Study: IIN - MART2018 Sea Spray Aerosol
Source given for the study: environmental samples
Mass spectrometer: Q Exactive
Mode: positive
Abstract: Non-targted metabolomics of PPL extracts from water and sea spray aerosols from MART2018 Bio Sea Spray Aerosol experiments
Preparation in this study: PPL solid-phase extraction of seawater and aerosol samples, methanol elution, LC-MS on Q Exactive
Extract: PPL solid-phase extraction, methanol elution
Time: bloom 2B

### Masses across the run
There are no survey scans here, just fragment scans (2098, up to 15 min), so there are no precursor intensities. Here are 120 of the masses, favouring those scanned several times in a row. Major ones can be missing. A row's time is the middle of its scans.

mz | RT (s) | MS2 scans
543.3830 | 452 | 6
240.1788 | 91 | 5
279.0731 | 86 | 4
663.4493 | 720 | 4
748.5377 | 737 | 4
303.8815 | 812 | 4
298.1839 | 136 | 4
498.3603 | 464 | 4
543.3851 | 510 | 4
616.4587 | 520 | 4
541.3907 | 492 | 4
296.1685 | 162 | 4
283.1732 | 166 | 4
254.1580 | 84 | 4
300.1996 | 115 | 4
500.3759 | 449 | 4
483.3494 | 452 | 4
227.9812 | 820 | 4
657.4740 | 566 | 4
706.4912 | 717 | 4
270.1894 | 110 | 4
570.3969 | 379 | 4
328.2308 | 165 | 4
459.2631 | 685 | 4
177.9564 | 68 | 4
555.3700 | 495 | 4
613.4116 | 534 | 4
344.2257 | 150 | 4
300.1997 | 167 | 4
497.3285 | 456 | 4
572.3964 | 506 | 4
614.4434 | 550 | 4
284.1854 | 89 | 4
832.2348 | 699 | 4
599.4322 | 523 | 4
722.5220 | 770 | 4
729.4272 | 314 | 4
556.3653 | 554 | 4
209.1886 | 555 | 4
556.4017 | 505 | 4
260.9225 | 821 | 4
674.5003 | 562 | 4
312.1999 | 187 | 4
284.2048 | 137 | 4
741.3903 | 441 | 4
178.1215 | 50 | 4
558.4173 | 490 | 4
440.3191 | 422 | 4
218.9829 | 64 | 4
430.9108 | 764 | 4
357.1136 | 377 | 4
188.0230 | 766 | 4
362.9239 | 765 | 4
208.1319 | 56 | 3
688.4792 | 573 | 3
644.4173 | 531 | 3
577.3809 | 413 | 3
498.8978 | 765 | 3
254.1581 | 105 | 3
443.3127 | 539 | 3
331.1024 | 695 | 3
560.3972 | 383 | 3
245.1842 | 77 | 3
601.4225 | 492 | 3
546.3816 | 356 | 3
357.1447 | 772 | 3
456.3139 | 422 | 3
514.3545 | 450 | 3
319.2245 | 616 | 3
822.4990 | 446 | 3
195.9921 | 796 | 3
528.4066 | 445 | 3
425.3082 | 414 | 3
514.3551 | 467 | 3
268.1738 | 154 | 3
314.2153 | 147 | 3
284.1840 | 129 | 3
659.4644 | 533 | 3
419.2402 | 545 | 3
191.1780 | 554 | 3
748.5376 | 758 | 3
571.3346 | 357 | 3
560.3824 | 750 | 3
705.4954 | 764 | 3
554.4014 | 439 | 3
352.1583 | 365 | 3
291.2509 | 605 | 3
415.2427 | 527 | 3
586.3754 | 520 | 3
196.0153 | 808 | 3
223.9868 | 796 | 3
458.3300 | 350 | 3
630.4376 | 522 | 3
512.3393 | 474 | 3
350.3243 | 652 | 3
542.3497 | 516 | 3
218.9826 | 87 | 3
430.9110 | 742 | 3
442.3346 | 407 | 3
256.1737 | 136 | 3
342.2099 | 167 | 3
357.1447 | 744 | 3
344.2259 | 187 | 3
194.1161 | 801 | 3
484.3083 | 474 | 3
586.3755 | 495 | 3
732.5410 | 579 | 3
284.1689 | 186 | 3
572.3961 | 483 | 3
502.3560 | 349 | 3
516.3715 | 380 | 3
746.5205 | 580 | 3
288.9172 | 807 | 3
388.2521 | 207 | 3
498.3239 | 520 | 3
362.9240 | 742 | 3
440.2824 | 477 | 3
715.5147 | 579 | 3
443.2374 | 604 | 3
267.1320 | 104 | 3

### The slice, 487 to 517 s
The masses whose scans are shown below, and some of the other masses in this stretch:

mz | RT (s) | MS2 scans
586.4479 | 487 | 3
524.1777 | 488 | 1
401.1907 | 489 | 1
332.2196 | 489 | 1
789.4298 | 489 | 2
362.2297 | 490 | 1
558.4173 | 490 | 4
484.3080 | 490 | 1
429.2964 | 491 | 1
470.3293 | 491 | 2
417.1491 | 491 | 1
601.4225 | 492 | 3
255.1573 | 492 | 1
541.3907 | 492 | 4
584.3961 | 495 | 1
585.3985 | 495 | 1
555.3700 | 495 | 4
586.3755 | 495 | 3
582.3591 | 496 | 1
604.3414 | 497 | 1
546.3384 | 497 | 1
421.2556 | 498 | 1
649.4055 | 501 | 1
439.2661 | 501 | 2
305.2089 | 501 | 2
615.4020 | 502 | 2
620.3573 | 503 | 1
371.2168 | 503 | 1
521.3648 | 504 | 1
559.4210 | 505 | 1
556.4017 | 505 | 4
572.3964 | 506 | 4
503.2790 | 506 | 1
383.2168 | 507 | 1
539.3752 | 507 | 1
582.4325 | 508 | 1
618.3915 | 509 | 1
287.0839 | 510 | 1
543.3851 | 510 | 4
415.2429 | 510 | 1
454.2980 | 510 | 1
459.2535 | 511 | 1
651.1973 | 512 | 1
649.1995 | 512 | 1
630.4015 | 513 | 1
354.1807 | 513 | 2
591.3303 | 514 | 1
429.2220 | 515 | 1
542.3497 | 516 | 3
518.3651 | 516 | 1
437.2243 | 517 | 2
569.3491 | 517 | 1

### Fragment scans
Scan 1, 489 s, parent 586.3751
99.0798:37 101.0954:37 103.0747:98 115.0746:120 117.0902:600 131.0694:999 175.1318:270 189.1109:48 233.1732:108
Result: Likely formula C27H52O12 ([M+NH4]+, ion C27H56NO12+).
Fragment ions:
- 103.0747 C5H11O2+
- 115.0746 C6H11O2+
- 117.0902 C6H13O2+
- 131.0694 C6H11O3+
- 175.1318 C9H19O3+
- 189.1109 C9H17O4+
- 233.1732 C12H25O4+

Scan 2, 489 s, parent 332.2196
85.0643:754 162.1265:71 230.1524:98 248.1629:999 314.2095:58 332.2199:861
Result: Ion formula C20H30NO3+; adduct and structure open.
Fragment ions:
- 85.0643 C5H9O+
- 162.1265 C11H16N+
- 230.1524 C15H20NO+
- 248.1629 C15H22NO2+ (C5H8O lost)
- 314.2095 C20H28NO2+ (H2O lost)
- 332.2199 C20H30NO3+ (precursor)

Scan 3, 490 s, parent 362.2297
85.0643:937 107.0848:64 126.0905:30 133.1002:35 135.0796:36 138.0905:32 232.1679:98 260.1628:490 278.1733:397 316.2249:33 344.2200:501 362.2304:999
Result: Likely formula C21H31NO4 ([M+H]+, ion C21H32NO4+).
Fragment ions:
- 85.0643 C5H9O+
- 107.0848 C8H11+
- 232.1679 C15H22NO+
- 260.1628 C16H22NO2+
- 278.1733 C16H24NO3+ (C5H8O lost)
- 344.2200 C21H30NO3+ (H2O lost)
- 362.2304 C21H32NO4+ (precursor)

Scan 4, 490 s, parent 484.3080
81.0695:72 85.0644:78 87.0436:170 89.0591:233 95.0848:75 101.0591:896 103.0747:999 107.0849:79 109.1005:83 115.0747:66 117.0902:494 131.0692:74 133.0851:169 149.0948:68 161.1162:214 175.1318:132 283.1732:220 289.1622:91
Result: Tentative composition C22H46NO10+.
Fragment ions:
- 81.0695 C6H9+
- 85.0644 C5H9O+
- 87.0436 C4H7O2+
- 89.0591 C4H9O2+
- 95.0848 C7H11+
- 101.0591 C5H9O2+
- 103.0747 C5H11O2+
- 107.0849 C8H11+
- 109.1005 C8H13+
- 115.0747 C6H11O2+
- 117.0902 C6H13O2+
- 131.0692 C6H11O3+
- 133.0851 C6H13O3+
- 149.0948 C10H13O+
- 161.1162 C8H17O3+
- 175.1318 C9H19O3+
- 283.1732 C12H27O7+

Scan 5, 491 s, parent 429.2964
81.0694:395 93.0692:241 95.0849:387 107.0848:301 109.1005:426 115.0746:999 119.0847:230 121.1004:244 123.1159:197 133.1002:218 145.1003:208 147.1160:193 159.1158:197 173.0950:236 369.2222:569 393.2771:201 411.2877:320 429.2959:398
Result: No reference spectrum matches. Formula: undetermined. Low-mass fragments fit 159.1158 C12H15+, 147.1160 C11H15+, 145.1003 C11H13+, 133.1002 C10H13+, 123.1159 C9H15+, 121.1004 C9H13+, 119.0847 C9H11+, 115.0746 C6H11O2+, 109.1005 C8H13+, 107.0848 C8H11+, 95.0849 C7H11+, 93.0692 C7H9+, 81.0694 C6H9+.

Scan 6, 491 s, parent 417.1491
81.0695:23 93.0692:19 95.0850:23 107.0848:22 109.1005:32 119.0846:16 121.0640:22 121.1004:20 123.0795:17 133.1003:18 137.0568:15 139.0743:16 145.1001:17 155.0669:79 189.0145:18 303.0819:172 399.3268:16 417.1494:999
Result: Likely formula C20H26O8 ([M+Na]+, ion C20H26NaO8+).
Fragment ions:
- 81.0695 C6H9+
- 93.0692 C7H9+
- 95.0850 C7H11+
- 107.0848 C8H11+
- 109.1005 C8H13+
- 119.0846 C9H11+
- 121.0640 C8H9O+
- 121.1004 C9H13+
- 123.0795 C8H11O+
- 133.1003 C10H13+
- 137.0568 C6H10NaO2+
- 139.0743 C8H11O2+
- 145.1001 C11H13+
- 155.0669 C6H12NaO3+
- 189.0145 C8H6NaO4+
- 303.0819 C14H16NaO6+
- 417.1494 C20H26NaO8+ (precursor)
Ranked candidates for C20H26O8 [M+Na]+:
- 6-[2-(5-carboxypentoxycarbonyl)benzoyl]oxyhexanoic acid, O=C(O)CCCCCOC(=O)c1ccccc1C(=O)OCCCCCC(=O)O, p=14%
- something else, p=86%

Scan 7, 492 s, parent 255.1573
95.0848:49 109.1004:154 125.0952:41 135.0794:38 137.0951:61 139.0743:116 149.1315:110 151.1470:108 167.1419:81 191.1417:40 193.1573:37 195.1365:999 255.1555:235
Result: Ion formula C14H23O4+; adduct and structure open.
Fragment ions:
- 95.0848 C7H11+
- 109.1004 C8H13+
- 125.0952 C8H13O+
- 137.0951 C9H13O+
- 139.0743 C8H11O2+
- 149.1315 C11H17+
- 151.1470 C11H19+
- 167.1419 C11H19O+ (C3H4O3 lost)
- 191.1417 C13H19O+ (CH2O2 + H2O lost)
- 195.1365 C12H19O2+ (C2H4O2 lost)
- 255.1555 C14H23O4+ (precursor)

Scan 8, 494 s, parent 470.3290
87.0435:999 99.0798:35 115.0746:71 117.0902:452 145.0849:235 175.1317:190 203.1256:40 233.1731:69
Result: Likely formula C22H44O9 ([M+NH4]+, ion C22H48NO9+).
Fragment ions:
- 87.0435 C4H7O2+
- 115.0746 C6H11O2+
- 117.0902 C6H13O2+
- 145.0849 C7H13O3+
- 175.1317 C9H19O3+
- 233.1731 C12H25O4+

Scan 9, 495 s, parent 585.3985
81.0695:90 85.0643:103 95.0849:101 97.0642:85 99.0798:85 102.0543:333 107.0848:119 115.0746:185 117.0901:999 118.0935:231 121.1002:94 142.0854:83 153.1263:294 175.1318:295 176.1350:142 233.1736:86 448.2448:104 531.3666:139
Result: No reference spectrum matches. Candidate ion formulas, none certain: C31H58N2O6P+ 0.68. Under C31H58N2O6P+: assigned product ions: 531.3666 C31H52N2O3P+, 175.1318 C9H19O3+, 153.1263 C10H17O+, 142.0854 C7H12NO2+, 121.1002 C9H13+, 117.0901 C6H13O2+, 115.0746 C6H11O2+, 107.0848 C8H11+, 102.0543 C4H8NO2+, 99.0798 C6H11O+, 97.0642 C6H9O+, 95.0849 C7H11+, 85.0643 C5H9O+, 81.0695 C6H9+. Precursor loses 3 H2O to 531.3666.

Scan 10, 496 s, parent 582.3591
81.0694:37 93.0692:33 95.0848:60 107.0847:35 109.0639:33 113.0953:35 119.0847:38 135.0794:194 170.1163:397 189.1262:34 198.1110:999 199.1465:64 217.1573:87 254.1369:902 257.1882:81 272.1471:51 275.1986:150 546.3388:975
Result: Ion formula C31H52NO9+; adduct and structure open.
Fragment ions:
- 95.0848 C7H11+
- 135.0794 C9H11O+
- 170.1163 C9H16NO2+
- 198.1110 C10H16NO3+
- 199.1465 C15H19+
- 217.1573 C15H21O+
- 254.1369 C13H20NO4+
- 257.1882 C18H25O+
- 272.1471 C13H22NO5+
- 275.1986 C18H27O2+
- 546.3388 C31H48NO7+ (2 H2O lost)

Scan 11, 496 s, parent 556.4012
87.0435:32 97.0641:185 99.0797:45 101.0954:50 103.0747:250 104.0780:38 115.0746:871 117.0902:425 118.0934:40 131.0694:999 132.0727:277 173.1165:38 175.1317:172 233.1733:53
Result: Likely formula C27H54O10 ([M+NH4]+, ion C27H58NO10+).
Fragment ions:
- 97.0641 C6H9O+
- 99.0797 C6H11O+
- 101.0954 C6H13O+
- 103.0747 C5H11O2+
- 115.0746 C6H11O2+
- 117.0902 C6H13O2+
- 131.0694 C6H11O3+
- 175.1317 C9H19O3+
- 233.1733 C12H25O4+

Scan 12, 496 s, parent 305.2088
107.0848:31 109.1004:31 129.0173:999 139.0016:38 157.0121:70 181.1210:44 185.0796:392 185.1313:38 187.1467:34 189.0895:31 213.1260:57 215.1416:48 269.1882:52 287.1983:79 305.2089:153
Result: Ion formula C19H29O3+; adduct and structure open. Much of the strong signal is not assigned to this ion.

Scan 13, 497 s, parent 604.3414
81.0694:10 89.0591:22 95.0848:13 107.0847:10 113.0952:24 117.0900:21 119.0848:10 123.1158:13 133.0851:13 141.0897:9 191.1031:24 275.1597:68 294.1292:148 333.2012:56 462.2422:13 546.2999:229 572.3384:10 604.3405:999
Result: Ion formula C31H51NNaO9+; adduct and structure open. Another ion of the same compound would help confirm this.
Fragment ions:
- 81.0694 C6H9+
- 95.0848 C7H11+
- 107.0847 C8H11+
- 113.0952 C7H13O+
- 117.0900 C6H13O2+
- 119.0848 C9H11+
- 123.1158 C9H15+
- 141.0897 C8H13O2+
- 191.1031 C10H16NaO2+
- 275.1597 C15H24NaO3+
- 294.1292 C13H21NNaO5+
- 333.2012 C18H30NaO4+
- 462.2422 C23H37NNaO7+
- 546.2999 C28H45NNaO8+ (C3H6O lost)
- 604.3405 C31H51NNaO9+ (precursor)

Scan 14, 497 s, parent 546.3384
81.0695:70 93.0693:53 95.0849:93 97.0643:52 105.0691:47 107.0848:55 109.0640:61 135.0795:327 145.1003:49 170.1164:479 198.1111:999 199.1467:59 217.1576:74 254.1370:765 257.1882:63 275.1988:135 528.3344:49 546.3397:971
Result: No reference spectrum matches. Candidate ion formulas, none certain: C31H48NO7+ 0.85. Under C31H48NO7+: fragment formulas: 275.1988 C18H27O2+, 257.1882 C18H25O+, 254.1370 C13H20NO4+, 217.1576 C15H21O+, 199.1467 C15H19+, 198.1111 C10H16NO3+, 170.1164 C9H16NO2+, 145.1003 C11H13+, 135.0795 C9H11O+, 109.0640 C7H9O+, 107.0848 C8H11+, 105.0691 C8H9+, 97.0643 C6H9O+, 95.0849 C7H11+, 93.0693 C7H9+, 81.0695 C6H9+.

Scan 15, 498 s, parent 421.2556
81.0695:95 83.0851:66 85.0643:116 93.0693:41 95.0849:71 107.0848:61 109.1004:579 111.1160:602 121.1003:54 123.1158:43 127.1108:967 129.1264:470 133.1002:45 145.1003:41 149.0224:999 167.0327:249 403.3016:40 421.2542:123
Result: Ion formula C24H37O6+; adduct and structure open.
Fragment ions:
- 81.0695 C6H9+
- 83.0851 C6H11+
- 85.0643 C5H9O+
- 93.0693 C7H9+
- 95.0849 C7H11+
- 107.0848 C8H11+
- 109.1004 C8H13+
- 111.1160 C8H15+
- 121.1003 C9H13+
- 123.1158 C9H15+
- 127.1108 C8H15O+
- 129.1264 C8H17O+
- 133.1002 C10H13+
- 145.1003 C11H13+
- 149.0224 C8H5O3+
- 167.0327 C8H7O4+
- 421.2542 C24H37O6+ (precursor)

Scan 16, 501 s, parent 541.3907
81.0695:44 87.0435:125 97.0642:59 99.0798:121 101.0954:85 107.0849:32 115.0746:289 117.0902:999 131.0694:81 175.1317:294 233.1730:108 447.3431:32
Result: Tentatively PPG (9), CC(O)COC(C)COC(C)COC(C)COC(C)COC(C)COC(C)COC(C)COC(C)CO (C27H56O10, [M+H]+). Likely class: Organooxygen compounds.
Fragment ions:
- 81.0695 C6H9+
- 87.0435 C4H7O2+
- 97.0642 C6H9O+
- 99.0798 C6H11O+
- 101.0954 C6H13O+
- 115.0746 C6H11O2+
- 117.0902 C6H13O2+
- 131.0694 C6H11O3+
- 175.1317 C9H19O3+
- 233.1730 C12H25O4+
Ranked candidates for C27H56O10 [M+H]+:
- PPG (9), CC(O)COC(C)COC(C)COC(C)COC(C)COC(C)COC(C)COC(C)COC(C)CO, p=66%
- something else, p=34%

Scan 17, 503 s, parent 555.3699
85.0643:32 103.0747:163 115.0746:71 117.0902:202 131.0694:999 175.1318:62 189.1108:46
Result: Tentative composition C27H55O11+.
Fragment ions:
- 103.0747 C5H11O2+
- 115.0746 C6H11O2+
- 117.0902 C6H13O2+
- 131.0694 C6H11O3+
- 175.1318 C9H19O3+
- 189.1108 C9H17O4+

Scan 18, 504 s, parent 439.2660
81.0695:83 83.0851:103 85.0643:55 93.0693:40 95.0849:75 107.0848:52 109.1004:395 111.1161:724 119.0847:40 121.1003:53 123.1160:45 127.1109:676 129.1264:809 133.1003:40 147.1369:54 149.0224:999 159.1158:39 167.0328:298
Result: Likely formula C24H38O7 ([M+H]+, ion C24H39O7+).
Fragment ions:
- 81.0695 C6H9+
- 83.0851 C6H11+
- 85.0643 C5H9O+
- 93.0693 C7H9+
- 95.0849 C7H11+
- 107.0848 C8H11+
- 109.1004 C8H13+
- 111.1161 C8H15+
- 119.0847 C9H11+
- 121.1003 C9H13+
- 123.1160 C9H15+
- 127.1109 C8H15O+
- 129.1264 C8H17O+
- 147.1369 C8H19O2+
- 149.0224 C8H5O3+
- 167.0328 C8H7O4+

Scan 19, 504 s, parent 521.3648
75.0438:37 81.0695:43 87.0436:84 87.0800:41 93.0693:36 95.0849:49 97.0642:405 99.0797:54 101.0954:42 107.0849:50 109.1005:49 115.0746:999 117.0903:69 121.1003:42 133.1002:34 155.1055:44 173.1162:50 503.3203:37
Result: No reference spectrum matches. Candidate ion formulas, none certain: C27H53O9+ 0.78. If right, neutral C27H52O9, [M+H]+. Under C27H53O9+: fragments: 173.1162 C9H17O3+, 155.1055 C9H15O2+, 121.1003 C9H13+, 117.0903 C6H13O2+, 115.0746 C6H11O2+, 109.1005 C8H13+, 107.0849 C8H11+, 101.0954 C6H13O+, 99.0797 C6H11O+, 97.0642 C6H9O+, 95.0849 C7H11+, 87.0800 C5H11O+, 87.0436 C4H7O2+, 81.0695 C6H9+.

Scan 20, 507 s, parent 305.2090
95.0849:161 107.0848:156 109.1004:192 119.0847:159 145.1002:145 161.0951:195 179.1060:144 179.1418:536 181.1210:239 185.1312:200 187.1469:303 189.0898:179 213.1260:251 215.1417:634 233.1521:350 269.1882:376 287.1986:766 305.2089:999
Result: Ion formula C19H29O3+; adduct and structure open.
Fragment ions:
- 95.0849 C7H11+
- 107.0848 C8H11+
- 109.1004 C8H13+
- 119.0847 C9H11+
- 145.1002 C11H13+
- 161.0951 C11H13O+
- 179.1060 C11H15O2+
- 179.1418 C12H19O+
- 181.1210 C11H17O2+
- 185.1312 C14H17+
- 187.1469 C14H19+
- 189.0898 C12H13O2+
- 215.1417 C15H19O+ (C4H10O2 lost)
- 233.1521 C15H21O2+ (C4H8O lost)
- 269.1882 C19H25O+ (2 H2O lost)
- 287.1986 C19H27O2+ (H2O lost)
- 305.2089 C19H29O3+ (precursor)
Ranked candidates for C19H28O3 [M+H]+:
- 11-Ketoandrosterone, CC12CC(=O)C3C(CCC4CC(O)CCC43C)C1CCC2=O, p=12%
- something else, p=88%

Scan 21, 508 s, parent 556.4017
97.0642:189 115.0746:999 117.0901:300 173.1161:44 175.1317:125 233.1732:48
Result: Likely formula C27H54O10 ([M+NH4]+, ion C27H58NO10+).
Fragment ions:
- 97.0642 C6H9O+
- 115.0746 C6H11O2+
- 117.0901 C6H13O2+
- 173.1161 C9H17O3+
- 175.1317 C9H19O3+
- 233.1732 C12H25O4+

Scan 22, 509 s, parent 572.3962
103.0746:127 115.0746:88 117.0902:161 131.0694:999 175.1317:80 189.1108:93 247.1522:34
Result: Likely formula C27H54O11 ([M+NH4]+, ion C27H58NO11+). Likely class: Organooxygen compounds.
Fragment ions:
- 103.0746 C5H11O2+
- 115.0746 C6H11O2+
- 117.0902 C6H13O2+
- 131.0694 C6H11O3+
- 175.1317 C9H19O3+
- 189.1108 C9H17O4+
Ranked candidates for C27H54O11 [M+NH4]+:
- CC(O)COC(C)COC(C)COC(C)COC(C)COC(C)COC(C)COC(C)COC(C)C(=O)O (in silico), p=21%
- CC(O)COC(C)COC(C)COC(C)C(=O)OC(C)COC(C)COC(C)COC(C)COC(C)CO, p=6%
- CC(O)COC(C)COC(C)COC(C)COC(C)COC(C)COC(C)COC(C)COCCC(=O)O, p=4%
- something else, p=69%

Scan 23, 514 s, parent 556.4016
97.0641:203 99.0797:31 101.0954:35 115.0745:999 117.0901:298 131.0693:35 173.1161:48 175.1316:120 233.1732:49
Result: Likely formula C27H54O10 ([M+NH4]+, ion C27H58NO10+).
Fragment ions:
- 97.0641 C6H9O+
- 115.0745 C6H11O2+
- 117.0901 C6H13O2+
- 173.1161 C9H17O3+
- 175.1316 C9H19O3+
- 233.1732 C12H25O4+

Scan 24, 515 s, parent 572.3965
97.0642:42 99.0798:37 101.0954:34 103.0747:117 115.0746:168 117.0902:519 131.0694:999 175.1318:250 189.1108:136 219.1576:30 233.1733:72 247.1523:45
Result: Likely formula C27H54O11 ([M+NH4]+, ion C27H58NO11+). Likely class: Organooxygen compounds.
Fragment ions:
- 97.0642 C6H9O+
- 103.0747 C5H11O2+
- 115.0746 C6H11O2+
- 117.0902 C6H13O2+
- 131.0694 C6H11O3+
- 175.1318 C9H19O3+
- 189.1108 C9H17O4+
- 233.1733 C12H25O4+
- 247.1523 C12H23O5+
Ranked candidates for C27H54O11 [M+NH4]+:
- CC(O)COC(C)COC(C)COC(C)COC(C)COC(C)COC(C)COC(C)COC(C)C(=O)O (in silico), p=21%
- CC(O)COC(C)COC(C)COC(C)C(=O)OC(C)COC(C)COC(C)COC(C)COC(C)CO, p=6%
- CC(O)COC(C)COC(C)COC(C)COC(C)COC(C)COC(C)COC(C)COCCC(=O)O, p=4%
- something else, p=69%

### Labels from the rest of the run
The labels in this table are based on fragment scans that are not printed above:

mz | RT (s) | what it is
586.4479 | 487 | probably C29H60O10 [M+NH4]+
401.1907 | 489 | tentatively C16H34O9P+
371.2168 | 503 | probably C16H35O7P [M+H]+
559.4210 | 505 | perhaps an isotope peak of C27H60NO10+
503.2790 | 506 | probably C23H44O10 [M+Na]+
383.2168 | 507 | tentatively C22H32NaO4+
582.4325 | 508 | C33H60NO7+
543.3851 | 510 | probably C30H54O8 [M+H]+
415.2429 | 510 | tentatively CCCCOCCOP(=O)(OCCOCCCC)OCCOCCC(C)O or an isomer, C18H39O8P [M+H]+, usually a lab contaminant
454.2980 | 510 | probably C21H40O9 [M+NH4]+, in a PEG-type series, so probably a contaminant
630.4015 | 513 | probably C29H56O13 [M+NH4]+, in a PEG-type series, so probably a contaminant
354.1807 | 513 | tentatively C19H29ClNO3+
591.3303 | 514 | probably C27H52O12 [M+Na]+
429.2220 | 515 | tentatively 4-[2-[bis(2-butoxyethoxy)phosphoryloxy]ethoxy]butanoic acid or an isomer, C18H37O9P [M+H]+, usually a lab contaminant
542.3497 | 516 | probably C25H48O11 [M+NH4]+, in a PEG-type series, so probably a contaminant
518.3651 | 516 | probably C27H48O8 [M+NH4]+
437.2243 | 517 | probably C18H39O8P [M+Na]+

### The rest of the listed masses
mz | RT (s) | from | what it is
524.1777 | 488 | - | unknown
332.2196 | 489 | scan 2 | C20H30NO3+
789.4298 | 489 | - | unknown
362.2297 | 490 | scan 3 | probably C21H31NO4 [M+H]+
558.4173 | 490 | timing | probably [M+NH4]+ of the molecule that gives 541.3907 (tentatively PPG (9)), usually a lab contaminant
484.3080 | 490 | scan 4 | tentatively C22H46NO10+, in a PEG-type series, so probably a contaminant
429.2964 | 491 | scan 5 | unknown
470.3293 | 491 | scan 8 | probably C22H44O9 [M+NH4]+
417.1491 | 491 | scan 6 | probably C20H26O8 [M+Na]+
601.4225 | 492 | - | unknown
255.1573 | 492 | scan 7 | C14H23O4+
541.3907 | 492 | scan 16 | tentatively PPG (9), C27H56O10 [M+H]+, usually a lab contaminant
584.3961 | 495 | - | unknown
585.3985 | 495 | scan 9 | unknown
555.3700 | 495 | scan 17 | tentatively C27H55O11+
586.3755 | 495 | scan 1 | probably C27H52O12 [M+NH4]+, in a PEG-type series, so probably a contaminant
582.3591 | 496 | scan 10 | C31H52NO9+
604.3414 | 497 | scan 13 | probably C31H51NNaO9+
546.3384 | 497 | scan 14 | unknown
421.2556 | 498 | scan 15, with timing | probably [M+H-H2O]+ of the molecule that gives 439.2661 (C24H38O7)
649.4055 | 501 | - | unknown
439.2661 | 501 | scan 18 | probably C24H38O7 [M+H]+
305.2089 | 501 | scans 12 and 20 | probably C19H29O3+ (the spectrum may be mixed)
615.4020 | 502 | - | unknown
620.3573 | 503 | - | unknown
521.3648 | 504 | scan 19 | unknown
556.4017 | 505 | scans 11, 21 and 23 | probably C27H54O10 [M+NH4]+
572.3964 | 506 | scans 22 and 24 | probably C27H54O11 [M+NH4]+
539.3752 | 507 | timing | probably [M+H]+ of the molecule that gives 556.4017 (C27H54O10)
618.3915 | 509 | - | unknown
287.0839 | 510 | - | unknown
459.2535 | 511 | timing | probably [M+Na]+ of the molecule that gives 454.2980 (C21H40O9), in a PEG-type series, so probably a contaminant
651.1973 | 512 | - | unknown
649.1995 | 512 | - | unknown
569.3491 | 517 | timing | probably [M+H]+ of the molecule that gives 591.3303 (C27H52O12)

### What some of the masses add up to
- At 492 s, 2 masses probably come from one molecule, tentatively PPG (9) (C27H56O10), usually a lab contaminant: 541.3907 [M+H]+ and 558.4173 [M+NH4]+.
- At 501 s, 2 masses probably come from one molecule, C24H38O7: 439.2661 [M+H]+ and 421.2556 [M+H-H2O]+.
- At 505 s, 2 masses probably come from one molecule, C27H54O10: 556.4017 [M+NH4]+ and 539.3752 [M+H]+.
- At 510 s, 2 masses probably come from one molecule, C21H40O9, in a PEG-type series, so probably a contaminant: 454.2980 [M+NH4]+ and 459.2535 [M+Na]+.
- At 514 s, 2 masses probably come from one molecule, C27H52O12: 591.3303 [M+Na]+ and 569.3491 [M+H]+.